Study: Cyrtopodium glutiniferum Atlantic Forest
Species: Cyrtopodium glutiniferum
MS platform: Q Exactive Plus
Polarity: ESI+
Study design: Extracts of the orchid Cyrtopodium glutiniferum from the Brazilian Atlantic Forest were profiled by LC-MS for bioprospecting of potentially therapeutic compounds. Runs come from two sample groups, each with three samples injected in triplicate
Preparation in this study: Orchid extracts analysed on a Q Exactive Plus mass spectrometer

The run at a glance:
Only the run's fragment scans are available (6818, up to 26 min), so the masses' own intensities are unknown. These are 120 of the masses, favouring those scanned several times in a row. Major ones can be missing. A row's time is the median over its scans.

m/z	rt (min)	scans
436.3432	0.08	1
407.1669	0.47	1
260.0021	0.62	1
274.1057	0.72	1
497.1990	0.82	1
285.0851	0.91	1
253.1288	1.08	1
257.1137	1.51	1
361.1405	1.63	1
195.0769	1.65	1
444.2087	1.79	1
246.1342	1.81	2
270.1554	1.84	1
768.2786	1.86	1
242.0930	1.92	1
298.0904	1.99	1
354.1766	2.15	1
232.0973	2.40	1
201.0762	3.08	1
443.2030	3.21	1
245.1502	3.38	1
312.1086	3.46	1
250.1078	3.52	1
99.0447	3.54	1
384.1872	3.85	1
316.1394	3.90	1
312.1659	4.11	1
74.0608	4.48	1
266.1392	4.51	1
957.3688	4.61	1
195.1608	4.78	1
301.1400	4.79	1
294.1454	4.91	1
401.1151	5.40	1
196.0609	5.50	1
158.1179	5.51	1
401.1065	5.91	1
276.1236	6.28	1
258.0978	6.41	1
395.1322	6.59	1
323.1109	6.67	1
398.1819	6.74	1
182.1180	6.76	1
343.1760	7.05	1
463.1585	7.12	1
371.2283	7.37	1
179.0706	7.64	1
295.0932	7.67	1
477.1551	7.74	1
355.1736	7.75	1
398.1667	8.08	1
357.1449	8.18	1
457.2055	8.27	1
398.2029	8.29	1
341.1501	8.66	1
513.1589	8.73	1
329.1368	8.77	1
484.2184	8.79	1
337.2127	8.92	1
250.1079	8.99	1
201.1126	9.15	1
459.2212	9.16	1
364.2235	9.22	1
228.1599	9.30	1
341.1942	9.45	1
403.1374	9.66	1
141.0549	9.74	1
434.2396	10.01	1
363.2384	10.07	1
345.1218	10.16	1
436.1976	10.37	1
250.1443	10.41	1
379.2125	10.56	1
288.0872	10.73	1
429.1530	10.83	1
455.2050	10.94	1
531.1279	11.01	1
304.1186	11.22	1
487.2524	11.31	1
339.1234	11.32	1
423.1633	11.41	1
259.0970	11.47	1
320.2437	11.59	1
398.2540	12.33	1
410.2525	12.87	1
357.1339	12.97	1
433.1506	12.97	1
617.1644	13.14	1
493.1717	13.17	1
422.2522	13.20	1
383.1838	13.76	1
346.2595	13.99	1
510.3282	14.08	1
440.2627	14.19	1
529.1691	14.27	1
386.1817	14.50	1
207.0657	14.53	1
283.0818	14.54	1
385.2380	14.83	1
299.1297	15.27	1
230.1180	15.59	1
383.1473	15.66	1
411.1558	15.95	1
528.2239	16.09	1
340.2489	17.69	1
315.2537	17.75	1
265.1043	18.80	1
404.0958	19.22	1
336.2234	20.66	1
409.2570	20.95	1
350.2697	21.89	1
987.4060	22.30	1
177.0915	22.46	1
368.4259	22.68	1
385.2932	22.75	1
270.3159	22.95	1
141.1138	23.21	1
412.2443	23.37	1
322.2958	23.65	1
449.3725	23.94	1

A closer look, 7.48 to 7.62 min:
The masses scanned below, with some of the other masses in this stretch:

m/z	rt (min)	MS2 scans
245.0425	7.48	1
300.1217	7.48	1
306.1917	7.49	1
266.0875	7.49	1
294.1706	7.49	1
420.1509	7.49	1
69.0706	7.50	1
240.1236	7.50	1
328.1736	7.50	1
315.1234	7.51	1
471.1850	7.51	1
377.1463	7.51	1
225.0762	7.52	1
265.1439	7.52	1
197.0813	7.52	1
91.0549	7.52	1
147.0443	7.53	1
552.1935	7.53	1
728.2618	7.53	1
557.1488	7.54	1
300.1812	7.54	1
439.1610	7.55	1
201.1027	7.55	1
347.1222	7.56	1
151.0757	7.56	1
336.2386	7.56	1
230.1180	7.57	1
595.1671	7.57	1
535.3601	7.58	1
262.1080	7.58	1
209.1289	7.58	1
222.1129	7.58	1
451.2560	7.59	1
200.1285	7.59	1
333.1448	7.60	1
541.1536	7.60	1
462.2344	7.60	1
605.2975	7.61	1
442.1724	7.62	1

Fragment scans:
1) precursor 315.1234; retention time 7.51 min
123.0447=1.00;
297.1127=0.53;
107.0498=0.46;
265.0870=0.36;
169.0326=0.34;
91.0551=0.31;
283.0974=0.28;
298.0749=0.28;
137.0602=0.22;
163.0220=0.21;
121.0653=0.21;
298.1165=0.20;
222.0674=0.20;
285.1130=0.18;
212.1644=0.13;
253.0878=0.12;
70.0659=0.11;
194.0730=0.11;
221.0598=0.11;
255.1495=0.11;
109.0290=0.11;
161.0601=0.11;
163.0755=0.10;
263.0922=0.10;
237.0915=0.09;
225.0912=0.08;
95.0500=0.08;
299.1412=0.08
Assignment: Losses from the precursor: H2O to 297.1127, CH2O to 285.1130, CH4O to 283.0974. Low-mass fragments fit 123.0447 C7H7O2+, 121.0653 C8H9O+, 109.0290 C6H5O2+, 107.0498 C7H7O+, 95.0500 C6H7O+, 91.0551 C7H7+, 70.0659 C4H8N+. Often a marker: 91.0551 (benzyl or tropylium); isomers are possible. No formula scored well. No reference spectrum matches.

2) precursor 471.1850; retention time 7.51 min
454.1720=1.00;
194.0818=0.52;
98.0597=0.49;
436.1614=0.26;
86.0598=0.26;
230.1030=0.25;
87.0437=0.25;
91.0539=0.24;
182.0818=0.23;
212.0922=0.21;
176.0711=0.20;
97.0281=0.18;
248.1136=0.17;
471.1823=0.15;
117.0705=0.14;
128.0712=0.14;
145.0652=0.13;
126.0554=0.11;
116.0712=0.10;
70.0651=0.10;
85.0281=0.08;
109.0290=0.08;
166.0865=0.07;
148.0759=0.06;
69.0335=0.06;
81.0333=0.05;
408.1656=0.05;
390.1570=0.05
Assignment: Low-mass fragments fit 145.0652 C10H9O+, 128.0712 C6H10NO2+, 126.0554 C6H8NO2+, 117.0705 C9H9+, 116.0712 C5H10NO2+, 109.0290 C6H5O2+, 70.0651 C4H8N+, 69.0335 C4H5O+. No formula scored well. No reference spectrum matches.

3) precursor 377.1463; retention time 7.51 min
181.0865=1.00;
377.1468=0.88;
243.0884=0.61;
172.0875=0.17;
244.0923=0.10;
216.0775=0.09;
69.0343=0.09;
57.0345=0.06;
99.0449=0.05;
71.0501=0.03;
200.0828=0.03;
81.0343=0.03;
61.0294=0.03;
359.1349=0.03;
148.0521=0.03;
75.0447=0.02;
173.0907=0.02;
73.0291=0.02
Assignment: [M+H]+ of C17H20N4O6, probably Riboflavin, Cc1cc2nc3c(=O)[nH]c(=O)nc-3n(CC(O)C(O)C(O)CO)c2cc1C. (p = 0.72). Likely class: Pteridines and derivatives.
Possible structures for C17H20N4O6 [M+H]+ (probability): Riboflavin, Cc1cc2nc3c(=O)[nH]c(=O)nc-3n(CC(O)C(O)C(O)CO)c2cc1C: 0.72; Cc1cc2nc3[nH]c(=O)n(CC(O)C(O)C(O)CO)c(=O)c3nc2cc1C: 0.11; Cc1cc2nc(-c3nnco3)c(=O)n(CC(O)C(O)C(O)CO)c2cc1C: 0.07; Cc1cccc2c1nc1c(=O)n(C)c(=O)nc-1n2CC(O)C(O)C(O)CO: 0.04; none of these: 0.06
Assigned peaks: 57.0345: C3H5O+; 69.0343: C4H5O+; 99.0449: C5H7O2+; 172.0875: C10H10N3+; 181.0865: C10H13O3+; 216.0775: C11H10N3O2+; 377.1468: precursor

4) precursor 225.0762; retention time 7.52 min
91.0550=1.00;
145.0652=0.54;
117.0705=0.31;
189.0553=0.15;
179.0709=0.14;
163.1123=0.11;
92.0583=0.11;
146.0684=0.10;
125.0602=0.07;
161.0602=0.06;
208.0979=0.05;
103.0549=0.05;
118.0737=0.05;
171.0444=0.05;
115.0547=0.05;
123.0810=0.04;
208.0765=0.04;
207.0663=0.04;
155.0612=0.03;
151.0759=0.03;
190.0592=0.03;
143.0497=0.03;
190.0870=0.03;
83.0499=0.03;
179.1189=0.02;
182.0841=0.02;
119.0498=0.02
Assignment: Composition C11H13O5+; not identified further. (p = 1.00).
Assigned peaks: 91.0550: C7H7+; 103.0549: C8H7+; 115.0547: C9H7+; 117.0705: C9H9+; 123.0810: C8H11O+; 125.0602: C7H9O2+; 145.0652: C10H9O+ (loss of CH4O4); 161.0602: C10H9O2+ (loss of CH2O2 + H2O); 171.0444: C11H7O2+ (loss of 3 H2O); 179.0709: C10H11O3+ (loss of CH2O2); 189.0553: C11H9O3+ (loss of 2 H2O)

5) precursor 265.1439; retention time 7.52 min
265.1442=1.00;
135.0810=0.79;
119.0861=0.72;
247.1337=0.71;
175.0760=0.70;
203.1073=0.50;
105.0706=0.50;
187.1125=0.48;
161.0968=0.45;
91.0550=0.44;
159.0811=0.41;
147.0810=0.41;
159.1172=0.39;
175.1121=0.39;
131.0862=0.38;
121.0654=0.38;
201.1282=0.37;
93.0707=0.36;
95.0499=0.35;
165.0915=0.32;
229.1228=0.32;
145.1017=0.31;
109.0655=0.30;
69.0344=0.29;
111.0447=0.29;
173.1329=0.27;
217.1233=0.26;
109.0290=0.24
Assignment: Composition C15H21O4+; not identified further. (p = 1.00).
Assigned peaks: 69.0344: C4H5O+; 91.0550: C7H7+; 93.0707: C7H9+; 95.0499: C6H7O+; 105.0706: C8H9+; 109.0290: C6H5O2+; 109.0655: C7H9O+; 111.0447: C6H7O2+; 119.0861: C9H11+; 121.0654: C8H9O+; 131.0862: C10H11+; 135.0810: C9H11O+; 145.1017: C11H13+; 147.0810: C10H11O+; 159.0811: C11H11O+; 159.1172: C12H15+; 161.0968: C11H13O+; 165.0915: C10H13O2+; 173.1329: C13H17+ (loss of C2H4O4); 175.0760: C11H11O2+ (loss of C4H10O2); 175.1121: C12H15O+ (loss of C3H6O3); 187.1125: C13H15O+ (loss of C2H6O3); 201.1282: C14H17O+ (loss of CH2O2 + H2O); 203.1073: C13H15O2+ (loss of C2H6O2); 217.1233: C14H17O2+ (loss of CH4O2); 229.1228: C15H17O2+ (loss of 2 H2O); 247.1337: C15H19O3+ (loss of H2O); 265.1442: precursor

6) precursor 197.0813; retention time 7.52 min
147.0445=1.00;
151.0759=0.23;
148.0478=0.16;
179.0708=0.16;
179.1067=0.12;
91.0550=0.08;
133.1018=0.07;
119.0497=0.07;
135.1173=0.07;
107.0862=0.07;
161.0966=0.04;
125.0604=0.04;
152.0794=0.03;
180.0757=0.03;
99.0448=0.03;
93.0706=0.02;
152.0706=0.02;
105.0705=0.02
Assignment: C10H13O4+; most likely C10H12O4 as [M+H]+. No structure assigned. (p = 0.96).
Assigned peaks: 91.0550: C7H7+; 107.0862: C8H11+ (loss of C2H2O4); 119.0497: C8H7O+ (loss of C2H6O3); 147.0445: C9H7O2+; 151.0759: C9H11O2+ (loss of CH2O2); 179.0708: C10H11O3+ (loss of H2O)

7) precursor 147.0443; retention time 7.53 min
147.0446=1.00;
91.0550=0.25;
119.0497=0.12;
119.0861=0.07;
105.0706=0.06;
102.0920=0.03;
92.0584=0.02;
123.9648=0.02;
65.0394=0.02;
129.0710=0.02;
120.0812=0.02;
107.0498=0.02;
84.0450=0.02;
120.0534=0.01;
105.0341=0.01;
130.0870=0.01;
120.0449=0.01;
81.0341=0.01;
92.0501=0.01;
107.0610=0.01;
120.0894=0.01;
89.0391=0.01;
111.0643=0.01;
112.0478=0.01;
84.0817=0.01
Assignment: Composition C9H7O2+; not identified further. (p = 1.00).
Assigned peaks: 65.0394: C5H5+ (loss of C4H2O2); 81.0341: C5H5O+ (loss of C4H2O); 91.0550: C7H7+ (loss of C2O2); 105.0341: C7H5O+ (loss of C2H2O); 119.0497: C8H7O+ (loss of CO); 147.0446: precursor

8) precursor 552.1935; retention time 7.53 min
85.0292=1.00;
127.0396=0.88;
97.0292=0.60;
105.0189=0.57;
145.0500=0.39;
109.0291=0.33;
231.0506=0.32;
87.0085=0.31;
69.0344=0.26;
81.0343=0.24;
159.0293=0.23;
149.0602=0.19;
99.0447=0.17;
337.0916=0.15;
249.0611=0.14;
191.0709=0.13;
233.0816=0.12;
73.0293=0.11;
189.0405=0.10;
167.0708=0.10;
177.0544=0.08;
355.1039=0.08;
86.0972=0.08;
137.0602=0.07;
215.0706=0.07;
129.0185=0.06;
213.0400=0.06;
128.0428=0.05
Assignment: Composition C22H34NO15+; not identified further. (p = 0.98).
Assigned peaks: 69.0344: C4H5O+; 73.0293: C3H5O2+; 81.0343: C5H5O+; 85.0292: C4H5O2+; 87.0085: C3H3O3+; 97.0292: C5H5O2+; 99.0447: C5H7O2+; 105.0189: C3H5O4+; 109.0291: C6H5O2+; 127.0396: C6H7O3+; 129.0185: C5H5O4+; 137.0602: C8H9O2+; 145.0500: C6H9O4+; 149.0602: C9H9O2+; 159.0293: C6H7O5+; 167.0708: C9H11O3+; 189.0405: C7H9O6+; 191.0709: C11H11O3+; 213.0400: C9H9O6+; 215.0706: C13H11O3+; 231.0506: C9H11O7+; 233.0816: C13H13O4+; 249.0611: C9H13O8+; 355.1039: C16H19O9+

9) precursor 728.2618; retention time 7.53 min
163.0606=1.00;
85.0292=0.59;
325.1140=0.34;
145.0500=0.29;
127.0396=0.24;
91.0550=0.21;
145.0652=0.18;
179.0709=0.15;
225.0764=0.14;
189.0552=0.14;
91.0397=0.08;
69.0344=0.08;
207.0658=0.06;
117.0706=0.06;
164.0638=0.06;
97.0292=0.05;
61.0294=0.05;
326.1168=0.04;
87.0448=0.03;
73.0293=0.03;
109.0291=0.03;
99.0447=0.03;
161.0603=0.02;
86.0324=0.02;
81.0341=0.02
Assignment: Composition C29H46NO20+; not identified further. (p = 0.97). Likely class: Organooxygen compounds.
Assigned peaks: 61.0294: C2H5O2+; 69.0344: C4H5O+; 85.0292: C4H5O2+; 91.0397: C3H7O3+; 91.0550: C7H7+; 97.0292: C5H5O2+; 117.0706: C9H9+; 127.0396: C6H7O3+; 145.0500: C6H9O4+; 145.0652: C10H9O+; 163.0606: C6H11O5+; 179.0709: C10H11O3+; 189.0552: C11H9O3+; 207.0658: C11H11O4+; 225.0764: C11H13O5+; 325.1140: C12H21O10+

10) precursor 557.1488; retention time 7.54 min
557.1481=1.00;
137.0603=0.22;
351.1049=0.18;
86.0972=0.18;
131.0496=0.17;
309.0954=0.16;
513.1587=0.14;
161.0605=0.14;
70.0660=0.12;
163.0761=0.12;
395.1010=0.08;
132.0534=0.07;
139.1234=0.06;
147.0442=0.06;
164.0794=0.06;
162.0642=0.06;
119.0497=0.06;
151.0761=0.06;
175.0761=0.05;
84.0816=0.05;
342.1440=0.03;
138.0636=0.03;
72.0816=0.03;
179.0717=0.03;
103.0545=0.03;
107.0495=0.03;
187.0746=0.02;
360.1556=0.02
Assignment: Low-mass fragments fit 151.0761 C9H11O2+, 139.1234 C8H15N2+, 131.0496 C9H7O+, 107.0495 C7H7O+, 103.0545 C8H7+, 86.0972 C5H12N+, 84.0816 C5H10N+, 72.0816 C4H10N+, 70.0660 C4H8N+. Often a marker: 86.0972 (leucine or isoleucine immonium), 84.0816 (lysine or pipecolate immonium), 70.0660 (proline immonium); isomers are possible. No formula scored well. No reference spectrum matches.

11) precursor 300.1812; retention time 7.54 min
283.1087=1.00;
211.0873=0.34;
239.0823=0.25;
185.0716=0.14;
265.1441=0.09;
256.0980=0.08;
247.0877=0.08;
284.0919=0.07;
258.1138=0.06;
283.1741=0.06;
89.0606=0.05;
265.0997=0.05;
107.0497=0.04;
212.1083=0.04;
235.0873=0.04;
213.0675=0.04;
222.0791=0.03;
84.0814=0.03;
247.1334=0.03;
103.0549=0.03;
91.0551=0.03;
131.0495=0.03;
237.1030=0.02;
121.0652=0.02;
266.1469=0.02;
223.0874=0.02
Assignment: Ion formula probably C15H26NO5+. This ion alone may not settle the call. Some main peaks are unassigned, so the spectrum may be mixed.

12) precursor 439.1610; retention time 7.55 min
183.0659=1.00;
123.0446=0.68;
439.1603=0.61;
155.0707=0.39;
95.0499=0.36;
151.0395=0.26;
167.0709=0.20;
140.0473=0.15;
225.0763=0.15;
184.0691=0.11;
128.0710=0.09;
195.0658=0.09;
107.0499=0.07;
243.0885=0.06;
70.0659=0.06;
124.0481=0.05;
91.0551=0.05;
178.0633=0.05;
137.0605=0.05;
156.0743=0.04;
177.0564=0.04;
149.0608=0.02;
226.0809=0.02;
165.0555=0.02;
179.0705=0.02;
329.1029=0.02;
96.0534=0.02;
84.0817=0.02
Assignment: C21H27O10+; most likely C21H26O10 as [M+H]+. No structure assigned. (p = 0.96).
Possible structures for C21H26O10 [M+H]+ (probability): COc1cc(C(O)C(CO)Oc2c(OC)cc(C(=O)CO)cc2OC)cc(OC)c1O (in silico): 0.19; none of these: 0.81
Assigned peaks: 91.0551: C7H7+; 95.0499: C6H7O+; 107.0499: C7H7O+; 123.0446: C7H7O2+; 137.0605: C8H9O2+; 140.0473: C7H8O3+•; 151.0395: C8H7O3+; 155.0707: C8H11O3+; 167.0709: C9H11O3+; 183.0659: C9H11O4+; 195.0658: C10H11O4+; 225.0763: C11H13O5+; 243.0885: C11H15O6+; 439.1603: precursor

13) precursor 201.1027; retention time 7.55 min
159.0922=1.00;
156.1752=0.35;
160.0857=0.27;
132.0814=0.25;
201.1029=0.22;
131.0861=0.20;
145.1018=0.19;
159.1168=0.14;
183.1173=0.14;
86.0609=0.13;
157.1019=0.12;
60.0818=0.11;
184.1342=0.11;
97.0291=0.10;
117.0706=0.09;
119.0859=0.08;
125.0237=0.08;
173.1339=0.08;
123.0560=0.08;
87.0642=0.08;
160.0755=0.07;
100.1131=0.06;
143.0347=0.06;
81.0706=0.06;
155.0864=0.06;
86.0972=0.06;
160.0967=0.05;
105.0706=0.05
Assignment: Ion formula probably C12H13N2O+. (p = 0.87).
Assigned peaks: 81.0706: C6H9+; 86.0609: C4H8NO+; 105.0706: C8H9+ (loss of C4H4N2O); 117.0706: C9H9+ (loss of C3H4N2O); 119.0859: C9H11+ (loss of C3H2N2O); 123.0560: C6H7N2O+ (loss of C6H6); 131.0861: C10H11+ (loss of C2H2N2O); 132.0814: C9H10N+ (loss of C3H3NO); 145.1018: C11H13+ (loss of CN2O); 159.0922: C10H11N2+ (loss of C2H2O); 201.1029: precursor

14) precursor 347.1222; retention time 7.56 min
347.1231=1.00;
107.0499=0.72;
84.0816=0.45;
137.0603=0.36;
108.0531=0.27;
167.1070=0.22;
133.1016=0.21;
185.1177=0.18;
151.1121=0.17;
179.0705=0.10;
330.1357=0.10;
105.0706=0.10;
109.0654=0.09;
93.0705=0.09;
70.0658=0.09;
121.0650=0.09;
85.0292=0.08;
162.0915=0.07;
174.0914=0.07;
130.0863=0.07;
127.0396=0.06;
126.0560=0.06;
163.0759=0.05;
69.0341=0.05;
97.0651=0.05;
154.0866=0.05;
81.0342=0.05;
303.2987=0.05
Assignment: Ion formula probably C15H20N2NaO6+. This ion alone may not settle the call. (p = 0.82).
Assigned peaks: 69.0341: C4H5O+; 70.0658: C4H8N+; 81.0342: C5H5O+; 84.0816: C5H10N+; 85.0292: C4H5O2+; 93.0705: C7H9+; 97.0651: C6H9O+; 105.0706: C8H9+; 107.0499: C7H7O+; 109.0654: C7H9O+; 121.0650: C8H9O+; 126.0560: C6H8NO2+; 127.0396: C6H7O3+; 130.0863: C6H12NO2+; 133.1016: C10H13+; 137.0603: C8H9O2+; 151.1121: C10H15O+; 154.0866: C8H12NO2+; 162.0915: C10H12NO+; 163.0759: C10H11O2+; 167.1070: C10H15O2+; 174.0914: C11H12NO+; 179.0705: C10H11O3+; 185.1177: C10H17O3+; 347.1231: precursor

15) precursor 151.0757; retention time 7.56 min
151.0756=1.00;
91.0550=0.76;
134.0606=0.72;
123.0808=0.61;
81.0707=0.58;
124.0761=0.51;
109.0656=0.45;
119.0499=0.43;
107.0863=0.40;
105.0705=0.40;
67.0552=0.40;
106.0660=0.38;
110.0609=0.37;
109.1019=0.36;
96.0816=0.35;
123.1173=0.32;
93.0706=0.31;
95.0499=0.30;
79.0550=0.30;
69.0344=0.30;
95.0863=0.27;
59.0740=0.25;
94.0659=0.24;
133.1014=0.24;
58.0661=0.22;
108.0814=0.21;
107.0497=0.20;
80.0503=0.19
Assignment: Composition C9H11O2+; not identified further. (p = 0.98).
Assigned peaks: 67.0552: C5H7+ (loss of C4H4O2); 69.0344: C4H5O+ (loss of C5H6O); 79.0550: C6H7+ (loss of C3H4O2); 81.0707: C6H9+ (loss of C3H2O2); 91.0550: C7H7+ (loss of C2H4O2); 93.0706: C7H9+ (loss of C2H2O2); 95.0499: C6H7O+ (loss of C3H4O); 95.0863: C7H11+ (loss of C2O2); 105.0705: C8H9+ (loss of CH2O2); 107.0497: C7H7O+ (loss of C2H4O); 107.0863: C8H11+ (loss of CO2); 109.0656: C7H9O+ (loss of C2H2O); 119.0499: C8H7O+ (loss of CH4O); 123.0808: C8H11O+ (loss of CO); 151.0756: precursor

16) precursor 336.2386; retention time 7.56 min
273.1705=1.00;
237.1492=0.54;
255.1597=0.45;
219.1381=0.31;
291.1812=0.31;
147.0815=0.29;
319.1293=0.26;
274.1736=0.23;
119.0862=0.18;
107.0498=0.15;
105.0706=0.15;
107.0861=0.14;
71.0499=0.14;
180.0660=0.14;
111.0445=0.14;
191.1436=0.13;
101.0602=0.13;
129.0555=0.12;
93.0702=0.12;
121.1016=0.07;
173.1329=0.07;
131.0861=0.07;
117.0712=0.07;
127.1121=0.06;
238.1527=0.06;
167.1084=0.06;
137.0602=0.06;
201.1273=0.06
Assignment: Ion formula probably C16H34NO6+. (p = 0.65).
Assigned peaks: 71.0499: C4H7O+; 93.0702: C7H9+; 101.0602: C5H9O2+; 105.0706: C8H9+; 107.0498: C7H7O+; 107.0861: C8H11+; 111.0445: C6H7O2+; 117.0712: C9H9+; 119.0862: C9H11+; 121.1016: C9H13+; 127.1121: C8H15O+; 129.0555: C6H9O3+; 131.0861: C10H11+; 137.0602: C8H9O2+; 147.0815: C10H11O+; 167.1084: C10H15O2+; 173.1329: C13H17+; 191.1436: C13H19O+; 237.1492: C14H21O3+; 255.1597: C14H23O4+; 273.1705: C14H25O5+; 291.1812: C14H27O6+ (loss of C2H7N)

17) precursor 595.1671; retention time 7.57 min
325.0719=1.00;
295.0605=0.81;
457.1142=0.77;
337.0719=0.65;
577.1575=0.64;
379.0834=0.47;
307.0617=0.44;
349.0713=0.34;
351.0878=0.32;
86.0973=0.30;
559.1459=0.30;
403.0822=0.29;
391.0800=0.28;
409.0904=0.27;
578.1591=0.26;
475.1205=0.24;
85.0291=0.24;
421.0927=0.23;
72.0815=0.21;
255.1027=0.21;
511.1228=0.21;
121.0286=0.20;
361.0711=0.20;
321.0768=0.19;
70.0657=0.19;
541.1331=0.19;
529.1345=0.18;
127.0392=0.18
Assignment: Losses from the precursor: H2O to 577.1575. Low-mass fragments fit 121.0286 C7H5O2+, 86.0973 C5H12N+, 85.0291 C4H5O2+, 72.0815 C4H10N+, 70.0657 C4H8N+. Often a marker: 86.0973 (leucine or isoleucine immonium), 70.0657 (proline immonium); isomers are possible. No formula scored well. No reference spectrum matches.

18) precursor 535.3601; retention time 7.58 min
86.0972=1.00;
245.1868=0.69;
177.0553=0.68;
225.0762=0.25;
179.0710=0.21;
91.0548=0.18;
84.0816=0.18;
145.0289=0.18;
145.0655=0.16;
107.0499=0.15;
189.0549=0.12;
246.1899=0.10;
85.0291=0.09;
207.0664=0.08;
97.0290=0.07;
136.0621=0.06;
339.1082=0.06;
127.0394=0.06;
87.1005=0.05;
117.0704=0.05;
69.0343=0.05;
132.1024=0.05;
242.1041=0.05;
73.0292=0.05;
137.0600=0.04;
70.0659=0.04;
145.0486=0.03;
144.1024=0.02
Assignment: Low-mass fragments fit 136.0621 C5H6N5+, 127.0394 C6H7O3+, 117.0704 C9H9+, 107.0499 C7H7O+, 97.0290 C5H5O2+, 91.0548 C7H7+, 86.0972 C5H12N+, 85.0291 C4H5O2+, 84.0816 C5H10N+. Often a marker: 91.0548 (benzyl or tropylium), 86.0972 (leucine or isoleucine immonium), 84.0816 (lysine or pipecolate immonium); isomers are possible. No formula scored well. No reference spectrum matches.

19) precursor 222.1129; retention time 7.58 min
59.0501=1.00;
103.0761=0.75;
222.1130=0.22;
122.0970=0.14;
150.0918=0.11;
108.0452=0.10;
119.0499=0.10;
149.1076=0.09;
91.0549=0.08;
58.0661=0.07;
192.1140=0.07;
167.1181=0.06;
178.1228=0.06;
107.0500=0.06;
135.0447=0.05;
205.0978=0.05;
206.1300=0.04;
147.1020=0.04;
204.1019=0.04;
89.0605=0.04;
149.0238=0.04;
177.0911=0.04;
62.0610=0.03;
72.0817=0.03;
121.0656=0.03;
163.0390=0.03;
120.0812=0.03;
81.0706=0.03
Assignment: Composition C12H16NO3+; not identified further. (p = 0.99).
Assigned peaks: 58.0661: C3H8N+; 59.0501: C3H7O+; 91.0549: C7H7+; 103.0761: C5H11O2+; 107.0500: C7H7O+; 108.0452: C6H6NO+; 119.0499: C8H7O+; 122.0970: C8H12N+; 135.0447: C8H7O2+ (loss of C4H9NO); 149.0238: C8H5O3+ (loss of C4H11N); 150.0918: C9H12NO+ (loss of C3H4O2); 178.1228: C11H16NO+ (loss of CO2); 222.1130: precursor

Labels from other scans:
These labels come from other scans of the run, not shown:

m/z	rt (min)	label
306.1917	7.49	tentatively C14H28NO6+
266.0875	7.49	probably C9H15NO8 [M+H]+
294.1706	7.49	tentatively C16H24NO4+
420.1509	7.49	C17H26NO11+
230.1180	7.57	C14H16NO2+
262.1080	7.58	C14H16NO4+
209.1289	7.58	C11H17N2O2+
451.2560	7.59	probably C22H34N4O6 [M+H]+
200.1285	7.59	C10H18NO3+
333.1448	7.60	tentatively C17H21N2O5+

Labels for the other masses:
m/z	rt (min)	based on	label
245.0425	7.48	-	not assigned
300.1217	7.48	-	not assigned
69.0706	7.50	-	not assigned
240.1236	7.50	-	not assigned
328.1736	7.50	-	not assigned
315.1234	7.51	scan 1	not assigned
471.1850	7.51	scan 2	not assigned
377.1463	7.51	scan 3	likely Riboflavin, C17H20N4O6 [M+H]+
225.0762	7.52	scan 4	C11H13O5+
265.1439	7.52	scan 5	C15H21O4+
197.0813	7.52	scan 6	probably C10H12O4 [M+H]+
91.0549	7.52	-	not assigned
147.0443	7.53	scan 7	C9H7O2+
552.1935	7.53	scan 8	C22H34NO15+
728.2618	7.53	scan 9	C29H46NO20+
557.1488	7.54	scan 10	not assigned
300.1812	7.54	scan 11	tentatively C15H26NO5+ (the spectrum may be mixed)
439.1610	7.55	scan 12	probably C21H26O10 [M+H]+
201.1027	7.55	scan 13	tentatively C12H13N2O+
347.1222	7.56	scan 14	tentatively C15H20N2NaO6+
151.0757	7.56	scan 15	C9H11O2+
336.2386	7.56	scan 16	tentatively C16H34NO6+
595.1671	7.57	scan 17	not assigned
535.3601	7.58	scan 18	not assigned
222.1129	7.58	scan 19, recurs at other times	C12H16NO3+ (perhaps background, or a peak's tail)
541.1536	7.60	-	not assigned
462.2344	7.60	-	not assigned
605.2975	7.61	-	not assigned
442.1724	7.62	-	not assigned